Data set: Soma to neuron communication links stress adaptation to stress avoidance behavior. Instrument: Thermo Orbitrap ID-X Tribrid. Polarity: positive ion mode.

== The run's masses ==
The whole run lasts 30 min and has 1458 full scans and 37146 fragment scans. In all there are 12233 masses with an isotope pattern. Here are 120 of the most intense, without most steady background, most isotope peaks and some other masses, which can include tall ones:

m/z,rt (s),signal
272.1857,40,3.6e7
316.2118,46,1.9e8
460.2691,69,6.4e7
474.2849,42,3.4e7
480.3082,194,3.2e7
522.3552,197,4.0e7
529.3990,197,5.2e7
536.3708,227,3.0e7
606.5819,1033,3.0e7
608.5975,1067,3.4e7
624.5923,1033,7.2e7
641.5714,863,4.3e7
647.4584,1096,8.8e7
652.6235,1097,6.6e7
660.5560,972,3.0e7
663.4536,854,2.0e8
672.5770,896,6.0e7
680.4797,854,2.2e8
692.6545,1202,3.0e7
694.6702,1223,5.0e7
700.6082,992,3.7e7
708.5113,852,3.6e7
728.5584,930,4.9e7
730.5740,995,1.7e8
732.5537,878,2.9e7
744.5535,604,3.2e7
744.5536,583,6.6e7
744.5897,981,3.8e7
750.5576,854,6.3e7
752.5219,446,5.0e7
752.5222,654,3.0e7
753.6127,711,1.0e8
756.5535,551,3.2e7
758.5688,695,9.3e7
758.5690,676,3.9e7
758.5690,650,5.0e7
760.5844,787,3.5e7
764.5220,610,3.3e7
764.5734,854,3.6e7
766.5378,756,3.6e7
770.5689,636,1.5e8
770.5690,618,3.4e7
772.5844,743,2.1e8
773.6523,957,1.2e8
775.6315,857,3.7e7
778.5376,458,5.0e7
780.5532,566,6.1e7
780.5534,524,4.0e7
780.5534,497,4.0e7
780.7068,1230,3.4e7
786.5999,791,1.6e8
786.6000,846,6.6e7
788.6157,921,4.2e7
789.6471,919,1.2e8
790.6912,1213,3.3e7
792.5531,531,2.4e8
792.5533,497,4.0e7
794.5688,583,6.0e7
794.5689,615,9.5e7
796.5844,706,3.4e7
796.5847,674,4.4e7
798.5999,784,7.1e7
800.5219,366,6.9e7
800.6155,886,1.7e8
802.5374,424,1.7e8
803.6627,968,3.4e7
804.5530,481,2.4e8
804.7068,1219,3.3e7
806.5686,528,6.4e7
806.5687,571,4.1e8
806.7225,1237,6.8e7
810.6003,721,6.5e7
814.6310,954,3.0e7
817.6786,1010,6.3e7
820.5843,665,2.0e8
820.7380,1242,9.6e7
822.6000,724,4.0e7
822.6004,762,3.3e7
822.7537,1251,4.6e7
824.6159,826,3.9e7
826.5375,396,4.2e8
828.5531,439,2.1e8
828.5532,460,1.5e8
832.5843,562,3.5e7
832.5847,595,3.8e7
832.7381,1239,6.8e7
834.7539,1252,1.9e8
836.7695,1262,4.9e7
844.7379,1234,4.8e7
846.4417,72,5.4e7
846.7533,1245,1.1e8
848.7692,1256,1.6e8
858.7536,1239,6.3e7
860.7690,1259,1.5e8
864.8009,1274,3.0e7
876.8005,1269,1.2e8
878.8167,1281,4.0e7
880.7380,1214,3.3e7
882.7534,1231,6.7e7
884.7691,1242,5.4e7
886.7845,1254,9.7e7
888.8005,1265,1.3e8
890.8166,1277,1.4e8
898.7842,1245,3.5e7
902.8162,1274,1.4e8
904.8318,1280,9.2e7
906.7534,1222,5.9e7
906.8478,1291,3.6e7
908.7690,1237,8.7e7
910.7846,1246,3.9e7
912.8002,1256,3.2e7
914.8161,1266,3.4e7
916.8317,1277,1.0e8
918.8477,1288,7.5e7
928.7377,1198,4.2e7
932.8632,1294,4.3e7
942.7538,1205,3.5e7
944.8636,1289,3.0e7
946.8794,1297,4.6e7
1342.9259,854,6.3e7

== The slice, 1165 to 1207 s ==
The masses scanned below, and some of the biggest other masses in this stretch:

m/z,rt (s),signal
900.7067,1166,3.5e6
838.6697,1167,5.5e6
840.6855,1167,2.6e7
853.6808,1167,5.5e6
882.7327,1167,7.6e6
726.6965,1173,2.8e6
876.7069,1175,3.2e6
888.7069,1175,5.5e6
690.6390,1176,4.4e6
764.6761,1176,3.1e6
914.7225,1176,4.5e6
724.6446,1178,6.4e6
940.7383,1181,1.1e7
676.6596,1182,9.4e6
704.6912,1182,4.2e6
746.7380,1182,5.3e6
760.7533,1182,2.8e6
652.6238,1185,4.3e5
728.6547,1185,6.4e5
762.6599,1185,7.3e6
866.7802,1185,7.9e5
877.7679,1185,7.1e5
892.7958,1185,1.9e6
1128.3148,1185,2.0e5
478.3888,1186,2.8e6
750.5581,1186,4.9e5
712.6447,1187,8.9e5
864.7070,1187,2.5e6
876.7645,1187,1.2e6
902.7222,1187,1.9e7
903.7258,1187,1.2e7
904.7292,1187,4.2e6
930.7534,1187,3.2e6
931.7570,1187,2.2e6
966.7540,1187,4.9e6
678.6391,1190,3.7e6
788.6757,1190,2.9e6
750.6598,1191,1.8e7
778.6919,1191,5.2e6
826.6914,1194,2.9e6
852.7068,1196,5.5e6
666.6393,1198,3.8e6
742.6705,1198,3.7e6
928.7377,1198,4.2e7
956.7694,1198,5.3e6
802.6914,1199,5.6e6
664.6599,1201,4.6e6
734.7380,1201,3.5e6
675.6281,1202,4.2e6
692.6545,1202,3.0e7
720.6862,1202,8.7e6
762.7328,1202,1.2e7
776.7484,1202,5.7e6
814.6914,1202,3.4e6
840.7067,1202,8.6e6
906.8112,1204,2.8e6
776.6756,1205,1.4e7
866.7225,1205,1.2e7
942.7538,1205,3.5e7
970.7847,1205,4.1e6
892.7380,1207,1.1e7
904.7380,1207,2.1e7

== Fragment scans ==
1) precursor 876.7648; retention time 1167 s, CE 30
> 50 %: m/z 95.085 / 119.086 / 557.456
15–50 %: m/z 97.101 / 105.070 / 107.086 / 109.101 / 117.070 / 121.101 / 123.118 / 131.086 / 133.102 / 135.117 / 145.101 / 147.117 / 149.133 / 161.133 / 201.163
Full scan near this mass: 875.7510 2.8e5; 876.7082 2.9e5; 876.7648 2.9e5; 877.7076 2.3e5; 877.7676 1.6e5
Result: Tentative composition C54H102NO7+. The spectrum may be mixed.
Annotated peaks:
  201.163 C15H21+
  161.133 C12H17+
  147.117 C11H15+
  145.101 C11H13+
  135.117 C10H15+
  133.102 C10H13+
  123.118 C9H15+
  121.101 C9H13+
  119.086 C9H11+
  117.070 C9H9+
  109.101 C8H13+
  107.086 C8H11+
  105.070 C8H9+
  97.101 C7H13+
  95.085 C7H11+

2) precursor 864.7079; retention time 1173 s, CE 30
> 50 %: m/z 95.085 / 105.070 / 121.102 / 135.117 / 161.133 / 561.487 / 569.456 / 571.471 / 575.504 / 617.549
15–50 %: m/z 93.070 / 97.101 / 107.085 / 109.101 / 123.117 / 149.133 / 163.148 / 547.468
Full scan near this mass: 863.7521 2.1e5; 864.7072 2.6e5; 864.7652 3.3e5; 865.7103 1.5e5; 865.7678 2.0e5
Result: Composition C55H94NO6+; not identified further. Likely class: Glycerolipids.
Annotated peaks:
  617.549 C40H73O4+
  575.504 C40H65NO+•
  571.471 C37H63O4+
  569.456 C37H61O4+
  561.487 C36H65O4+
  163.148 C12H19+
  161.133 C12H17+
  149.133 C11H17+
  135.117 C10H15+
  123.117 C9H15+
  121.102 C9H13+
  109.101 C8H13+
  107.085 C8H11+
  105.070 C8H9+
  97.101 C7H13+
  95.085 C7H11+
  93.070 C7H9+

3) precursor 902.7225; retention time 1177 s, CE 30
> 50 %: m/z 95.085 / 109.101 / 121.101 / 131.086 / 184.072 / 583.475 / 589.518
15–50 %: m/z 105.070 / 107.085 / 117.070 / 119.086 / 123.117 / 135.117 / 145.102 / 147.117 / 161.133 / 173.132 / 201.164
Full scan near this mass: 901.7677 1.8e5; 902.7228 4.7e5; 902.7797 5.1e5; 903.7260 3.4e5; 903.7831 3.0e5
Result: Fragments with one fitting formula: 173.132 C13H17+, 147.117 C11H15+, 135.117 C10H15+, 123.117 C9H15+, 121.101 C9H13+, 119.086 C9H11+, 109.101 C8H13+, 107.085 C8H11+, 105.070 C8H9+, 95.085 C7H11+. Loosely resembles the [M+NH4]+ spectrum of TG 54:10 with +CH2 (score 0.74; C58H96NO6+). The spectrum may be mixed.

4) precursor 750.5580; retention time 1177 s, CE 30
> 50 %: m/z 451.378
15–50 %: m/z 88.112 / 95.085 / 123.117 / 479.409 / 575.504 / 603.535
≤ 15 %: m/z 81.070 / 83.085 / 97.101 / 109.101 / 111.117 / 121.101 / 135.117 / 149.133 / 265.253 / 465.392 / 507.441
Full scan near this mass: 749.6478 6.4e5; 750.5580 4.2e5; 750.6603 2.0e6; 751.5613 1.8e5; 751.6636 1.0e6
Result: Fragments with one fitting formula: 135.117 C10H15+, 123.117 C9H15+, 121.101 C9H13+, 111.117 C8H15+, 109.101 C8H13+, 97.101 C7H13+, 95.085 C7H11+, 88.112 C5H14N+, 83.085 C6H11+, 81.070 C6H9+. Tentative formulas, best first: C47H77NO4P+, score 0.17. The spectrum may be mixed.

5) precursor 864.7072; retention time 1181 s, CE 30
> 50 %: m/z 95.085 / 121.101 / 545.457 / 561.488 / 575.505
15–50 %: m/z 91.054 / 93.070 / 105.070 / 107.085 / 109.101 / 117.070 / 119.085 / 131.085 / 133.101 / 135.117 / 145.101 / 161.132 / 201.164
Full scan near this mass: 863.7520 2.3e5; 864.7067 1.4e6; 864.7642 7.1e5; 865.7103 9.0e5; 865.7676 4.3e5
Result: Composition C55H94NO6+; not identified further. Likely class: Glycerolipids.
Annotated peaks:
  575.505 C40H65NO+•
  561.488 C39H63NO+•
  545.457 C38H59NO+•
  201.164 C15H21+
  161.132 C12H17+
  145.101 C11H13+
  135.117 C10H15+
  133.101 C10H13+
  131.085 C10H11+
  121.101 C9H13+
  119.085 C9H11+
  117.070 C9H9+
  109.101 C8H13+
  107.085 C8H11+
  105.070 C8H9+
  95.085 C7H11+
  93.070 C7H9+
  91.054 C7H7+

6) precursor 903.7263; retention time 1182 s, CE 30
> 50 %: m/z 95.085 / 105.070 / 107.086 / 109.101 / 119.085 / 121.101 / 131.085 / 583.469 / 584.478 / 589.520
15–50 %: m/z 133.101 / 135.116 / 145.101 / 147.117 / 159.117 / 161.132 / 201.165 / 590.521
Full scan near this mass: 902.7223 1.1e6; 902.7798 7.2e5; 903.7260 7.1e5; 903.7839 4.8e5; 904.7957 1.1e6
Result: Composition C58H96NO6+; not identified further. Likely class: Glycerolipids. The selected precursor is its M+1 isotope peak.

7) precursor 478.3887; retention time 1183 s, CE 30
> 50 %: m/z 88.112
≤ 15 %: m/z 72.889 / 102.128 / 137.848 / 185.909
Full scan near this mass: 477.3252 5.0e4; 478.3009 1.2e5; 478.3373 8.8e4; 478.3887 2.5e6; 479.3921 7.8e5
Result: Composition C29H52NO4+; not identified further. Likely class: Steroids and steroid derivatives.
Annotated peaks:
  88.112 C5H14N+

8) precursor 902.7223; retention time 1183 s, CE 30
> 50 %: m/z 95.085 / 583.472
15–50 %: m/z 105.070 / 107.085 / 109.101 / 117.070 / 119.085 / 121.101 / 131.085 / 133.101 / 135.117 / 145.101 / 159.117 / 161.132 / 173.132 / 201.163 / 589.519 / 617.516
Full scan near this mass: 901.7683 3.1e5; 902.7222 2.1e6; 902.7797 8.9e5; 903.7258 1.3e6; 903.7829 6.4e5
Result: Composition C58H96NO6+; not identified further. Likely class: Glycerolipids.
Annotated peaks:
  617.516 C42H67NO2+•
  589.519 C38H69O4+
  583.472 C38H63O4+
  201.163 C15H21+
  173.132 C13H17+
  161.132 C12H17+
  159.117 C12H15+
  145.101 C11H13+
  135.117 C10H15+
  133.101 C10H13+
  131.085 C10H11+
  121.101 C9H13+
  119.085 C9H11+
  117.070 C9H9+
  109.101 C8H13+
  107.085 C8H11+
  105.070 C8H9+
  95.085 C7H11+

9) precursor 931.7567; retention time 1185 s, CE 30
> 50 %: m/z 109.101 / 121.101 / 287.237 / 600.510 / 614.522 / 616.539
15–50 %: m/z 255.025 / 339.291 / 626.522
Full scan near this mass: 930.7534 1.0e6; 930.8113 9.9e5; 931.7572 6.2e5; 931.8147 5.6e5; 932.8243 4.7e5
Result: Tentative composition C60H100NO6+. The selected precursor is its M+1 isotope peak.

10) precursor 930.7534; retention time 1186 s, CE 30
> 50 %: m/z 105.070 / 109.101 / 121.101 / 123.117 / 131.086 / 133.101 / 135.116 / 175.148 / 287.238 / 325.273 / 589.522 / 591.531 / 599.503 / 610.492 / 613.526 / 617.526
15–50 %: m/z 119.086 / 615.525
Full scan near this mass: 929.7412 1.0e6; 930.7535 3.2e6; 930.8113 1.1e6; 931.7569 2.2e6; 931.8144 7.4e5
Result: Tentative composition C60H100NO6+.
Annotated peaks:
  617.526 C43H69O2+
  599.503 C39H67O4+
  589.522 C41H67NO+•
  325.273 C20H37O3+
  175.148 C13H19+
  135.116 C10H15+
  133.101 C10H13+
  131.086 C10H11+
  123.117 C9H15+
  121.101 C9H13+
  119.086 C9H11+
  109.101 C8H13+
  105.070 C8H9+

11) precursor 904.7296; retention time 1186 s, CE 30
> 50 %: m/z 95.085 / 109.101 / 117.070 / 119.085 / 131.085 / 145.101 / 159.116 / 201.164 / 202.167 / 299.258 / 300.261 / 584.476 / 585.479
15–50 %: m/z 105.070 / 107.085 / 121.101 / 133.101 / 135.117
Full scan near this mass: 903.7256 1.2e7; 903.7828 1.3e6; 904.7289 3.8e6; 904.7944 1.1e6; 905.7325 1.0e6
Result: Tentative composition C58H96NO6+. The selected precursor is its M+2 isotope peak.

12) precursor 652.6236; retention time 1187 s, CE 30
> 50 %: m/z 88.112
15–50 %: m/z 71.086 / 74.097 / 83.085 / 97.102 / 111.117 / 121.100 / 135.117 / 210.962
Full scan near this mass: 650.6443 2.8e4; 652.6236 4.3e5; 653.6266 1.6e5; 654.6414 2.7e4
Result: Tentative composition C41H82NO4+.
Annotated peaks:
  135.117 C10H15+
  121.100 C9H13+
  111.117 C8H15+
  97.102 C7H13+
  83.085 C6H11+
  71.086 C5H11+

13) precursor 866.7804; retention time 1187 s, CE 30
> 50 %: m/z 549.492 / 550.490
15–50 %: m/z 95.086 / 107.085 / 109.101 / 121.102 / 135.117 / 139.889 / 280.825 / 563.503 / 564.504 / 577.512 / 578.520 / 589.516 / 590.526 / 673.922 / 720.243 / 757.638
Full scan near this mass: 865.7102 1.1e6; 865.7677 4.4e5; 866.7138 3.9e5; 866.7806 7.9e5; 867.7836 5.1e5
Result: Tentative composition C53H104NO7+. This spectrum alone may not be enough to confirm it.

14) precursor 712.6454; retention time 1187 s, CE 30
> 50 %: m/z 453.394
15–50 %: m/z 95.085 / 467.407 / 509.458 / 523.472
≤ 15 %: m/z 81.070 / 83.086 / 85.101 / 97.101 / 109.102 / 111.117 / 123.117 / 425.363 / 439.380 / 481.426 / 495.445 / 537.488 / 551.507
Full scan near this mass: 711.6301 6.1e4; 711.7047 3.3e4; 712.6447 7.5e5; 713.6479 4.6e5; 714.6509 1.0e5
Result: Level 3: TG 40:0 | C43H82O6 | [M+NH4]+. Sum composition; the individual chains are not resolved.
Annotated peaks:
  537.488 C34H65O4+
  523.472 C33H63O4+
  467.407 C29H55O4+
  123.117 C9H15+
  111.117 C8H15+
  109.102 C8H13+
  97.101 C7H13+
  95.085 C7H11+
  85.101 C6H13+
  83.086 C6H11+
  81.070 C6H9+

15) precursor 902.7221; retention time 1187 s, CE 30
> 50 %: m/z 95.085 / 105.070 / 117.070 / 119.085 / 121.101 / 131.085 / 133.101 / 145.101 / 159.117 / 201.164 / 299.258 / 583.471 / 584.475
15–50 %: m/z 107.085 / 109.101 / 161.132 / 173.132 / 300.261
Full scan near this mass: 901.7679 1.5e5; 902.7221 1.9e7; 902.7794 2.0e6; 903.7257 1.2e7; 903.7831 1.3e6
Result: Composition C58H96NO6+; not identified further. Likely class: Glycerolipids.
Annotated peaks:
  583.471 C38H63O4+
  299.258 C18H35O3+
  201.164 C15H21+
  173.132 C13H17+
  161.132 C12H17+
  159.117 C12H15+
  145.101 C11H13+
  133.101 C10H13+
  131.085 C10H11+
  121.101 C9H13+
  119.085 C9H11+
  117.070 C9H9+
  109.101 C8H13+
  107.085 C8H11+
  105.070 C8H9+
  95.085 C7H11+

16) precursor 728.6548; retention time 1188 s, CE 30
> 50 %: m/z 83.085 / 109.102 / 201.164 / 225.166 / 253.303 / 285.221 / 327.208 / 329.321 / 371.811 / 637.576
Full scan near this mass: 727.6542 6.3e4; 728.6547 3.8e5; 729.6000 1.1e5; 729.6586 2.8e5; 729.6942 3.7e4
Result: Tentative composition C47H86NO4+. A better scan would help confirm this.
Annotated peaks:
  637.576 C43H75NO2+•
  285.221 C20H29O+
  201.164 C15H21+
  109.102 C8H13+
  83.085 C6H11+

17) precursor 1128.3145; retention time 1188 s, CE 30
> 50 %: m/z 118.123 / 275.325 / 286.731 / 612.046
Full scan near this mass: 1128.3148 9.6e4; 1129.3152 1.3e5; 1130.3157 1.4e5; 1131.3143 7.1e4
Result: Likely siloxane background ion. A better scan would help confirm this.

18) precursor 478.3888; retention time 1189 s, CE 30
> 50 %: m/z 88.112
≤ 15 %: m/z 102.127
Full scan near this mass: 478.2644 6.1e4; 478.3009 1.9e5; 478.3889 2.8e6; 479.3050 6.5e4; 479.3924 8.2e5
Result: Composition C29H52NO4+; not identified further.
Annotated peaks:
  88.112 C5H14N+

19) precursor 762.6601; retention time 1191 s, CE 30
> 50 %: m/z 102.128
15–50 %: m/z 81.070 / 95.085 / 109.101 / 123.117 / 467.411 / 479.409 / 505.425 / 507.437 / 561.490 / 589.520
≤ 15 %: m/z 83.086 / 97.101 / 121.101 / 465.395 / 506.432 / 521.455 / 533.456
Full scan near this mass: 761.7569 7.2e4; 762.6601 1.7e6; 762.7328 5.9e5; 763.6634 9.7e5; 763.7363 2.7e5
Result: Composition C47H88NO6+; not identified further. Likely class: Glycerolipids.
Annotated peaks:
  533.456 C34H61O4+
  521.455 C33H61O4+
  505.425 C32H57O4+
  479.409 C30H55O4+
  123.117 C9H15+
  121.101 C9H13+
  109.101 C8H13+
  97.101 C7H13+
  95.085 C7H11+
  83.086 C6H11+
  81.070 C6H9+

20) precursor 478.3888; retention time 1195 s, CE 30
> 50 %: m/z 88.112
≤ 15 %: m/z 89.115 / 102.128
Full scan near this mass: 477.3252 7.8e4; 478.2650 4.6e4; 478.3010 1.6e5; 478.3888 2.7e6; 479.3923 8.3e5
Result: Composition C29H52NO4+; not identified further. Likely class: Steroids and steroid derivatives.
Annotated peaks:
  88.112 C5H14N+

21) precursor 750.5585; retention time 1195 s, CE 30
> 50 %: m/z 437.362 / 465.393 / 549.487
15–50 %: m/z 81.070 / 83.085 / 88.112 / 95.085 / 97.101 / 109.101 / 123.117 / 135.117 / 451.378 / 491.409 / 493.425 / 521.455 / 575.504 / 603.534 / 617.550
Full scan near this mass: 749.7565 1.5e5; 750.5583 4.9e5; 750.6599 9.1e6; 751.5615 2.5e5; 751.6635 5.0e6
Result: Fragments with one fitting formula: 135.117 C10H15+, 123.117 C9H15+, 109.101 C8H13+, 97.101 C7H13+, 95.085 C7H11+, 88.112 C5H14N+, 83.085 C6H11+, 81.070 C6H9+. Tentative formulas, best first: C47H77NO4P+, score 0.19. The spectrum may be mixed.

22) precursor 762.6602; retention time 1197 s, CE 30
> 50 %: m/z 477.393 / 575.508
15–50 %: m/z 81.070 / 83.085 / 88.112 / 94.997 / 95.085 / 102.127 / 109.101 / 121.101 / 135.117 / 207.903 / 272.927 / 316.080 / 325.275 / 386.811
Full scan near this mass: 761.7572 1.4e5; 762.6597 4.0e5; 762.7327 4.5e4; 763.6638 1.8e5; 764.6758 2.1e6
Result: Composition C47H88NO6+; not identified further. Likely class: Glycerolipids.
Annotated peaks:
  477.393 C30H53O4+
  325.275 C23H35N+•
  135.117 C10H15+
  121.101 C9H13+
  109.101 C8H13+
  95.085 C7H11+
  83.085 C6H11+
  81.070 C6H9+

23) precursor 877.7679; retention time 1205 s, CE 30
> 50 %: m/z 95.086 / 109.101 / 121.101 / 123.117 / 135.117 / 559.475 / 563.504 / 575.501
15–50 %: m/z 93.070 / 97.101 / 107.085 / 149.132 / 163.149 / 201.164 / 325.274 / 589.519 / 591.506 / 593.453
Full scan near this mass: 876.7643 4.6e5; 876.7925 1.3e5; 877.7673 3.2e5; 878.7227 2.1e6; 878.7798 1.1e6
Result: Composition C54H102NO7+; not identified further. Likely class: Glycerolipids. The selected precursor is its M+1 isotope peak.

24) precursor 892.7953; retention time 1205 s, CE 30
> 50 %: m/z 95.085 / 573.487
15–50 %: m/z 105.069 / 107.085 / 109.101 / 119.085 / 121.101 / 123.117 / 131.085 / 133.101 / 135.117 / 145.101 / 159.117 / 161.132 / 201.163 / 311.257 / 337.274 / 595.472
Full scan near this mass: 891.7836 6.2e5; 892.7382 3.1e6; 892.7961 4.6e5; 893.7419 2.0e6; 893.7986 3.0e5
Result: Fragments with one fitting formula: 161.132 C12H17+, 159.117 C12H15+, 145.101 C11H13+, 135.117 C10H15+, 133.101 C10H13+, 131.085 C10H11+, 123.117 C9H15+, 121.101 C9H13+, 119.085 C9H11+, 109.101 C8H13+, 107.085 C8H11+, 105.069 C8H9+, 95.085 C7H11+. The spectrum may be mixed.

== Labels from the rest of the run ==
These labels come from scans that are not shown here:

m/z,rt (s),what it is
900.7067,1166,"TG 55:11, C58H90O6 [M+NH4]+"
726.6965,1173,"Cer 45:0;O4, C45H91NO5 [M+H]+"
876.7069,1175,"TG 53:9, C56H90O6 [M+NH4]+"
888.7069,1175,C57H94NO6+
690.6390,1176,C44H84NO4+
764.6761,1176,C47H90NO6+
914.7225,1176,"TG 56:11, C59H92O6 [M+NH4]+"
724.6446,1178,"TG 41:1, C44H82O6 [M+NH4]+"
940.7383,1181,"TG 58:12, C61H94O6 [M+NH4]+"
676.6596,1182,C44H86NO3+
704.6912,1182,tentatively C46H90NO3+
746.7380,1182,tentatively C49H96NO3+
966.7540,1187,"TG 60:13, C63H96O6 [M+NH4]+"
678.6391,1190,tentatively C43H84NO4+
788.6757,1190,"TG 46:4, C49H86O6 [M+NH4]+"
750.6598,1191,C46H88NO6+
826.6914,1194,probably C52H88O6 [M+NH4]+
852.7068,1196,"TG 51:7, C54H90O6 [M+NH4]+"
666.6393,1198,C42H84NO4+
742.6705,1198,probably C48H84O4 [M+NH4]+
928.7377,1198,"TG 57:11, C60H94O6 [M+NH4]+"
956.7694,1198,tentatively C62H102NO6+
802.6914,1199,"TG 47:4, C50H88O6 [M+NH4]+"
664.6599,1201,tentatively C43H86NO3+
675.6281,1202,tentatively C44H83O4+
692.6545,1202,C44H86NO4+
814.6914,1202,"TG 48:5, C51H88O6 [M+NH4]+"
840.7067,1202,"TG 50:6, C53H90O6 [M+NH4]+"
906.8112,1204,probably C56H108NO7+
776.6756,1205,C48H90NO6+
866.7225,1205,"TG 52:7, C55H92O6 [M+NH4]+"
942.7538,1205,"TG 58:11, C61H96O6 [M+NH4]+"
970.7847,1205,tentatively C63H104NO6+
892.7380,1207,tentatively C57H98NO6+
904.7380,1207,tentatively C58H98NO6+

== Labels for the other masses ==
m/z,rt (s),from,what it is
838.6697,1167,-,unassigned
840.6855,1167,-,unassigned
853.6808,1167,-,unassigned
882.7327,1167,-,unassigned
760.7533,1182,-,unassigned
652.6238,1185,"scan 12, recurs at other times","tentatively C41H82NO4+ (perhaps background, or a peak's tail)"
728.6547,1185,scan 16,tentatively C47H86NO4+
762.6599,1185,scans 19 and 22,C47H88NO6+
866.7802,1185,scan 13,tentatively C53H104NO7+
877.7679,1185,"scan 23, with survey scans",probably an isotope peak of 876.7645
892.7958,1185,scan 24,unassigned
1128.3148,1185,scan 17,probably a siloxane background ion
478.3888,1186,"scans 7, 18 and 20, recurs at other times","C29H52NO4+ (perhaps background, or a peak's tail)"
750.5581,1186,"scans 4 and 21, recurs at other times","unassigned (perhaps background, or a peak's tail)"
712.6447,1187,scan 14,"TG 40:0, C43H82O6 [M+NH4]+"
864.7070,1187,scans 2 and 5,C55H94NO6+
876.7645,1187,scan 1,tentatively C54H102NO7+ (the spectrum may be mixed)
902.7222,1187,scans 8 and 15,C58H96NO6+
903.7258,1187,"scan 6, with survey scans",probably an isotope peak of 902.7222
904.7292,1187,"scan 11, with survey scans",probably an isotope peak of 902.7222
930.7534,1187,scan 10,tentatively C60H100NO6+
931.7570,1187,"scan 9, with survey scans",probably an isotope peak of 930.7534
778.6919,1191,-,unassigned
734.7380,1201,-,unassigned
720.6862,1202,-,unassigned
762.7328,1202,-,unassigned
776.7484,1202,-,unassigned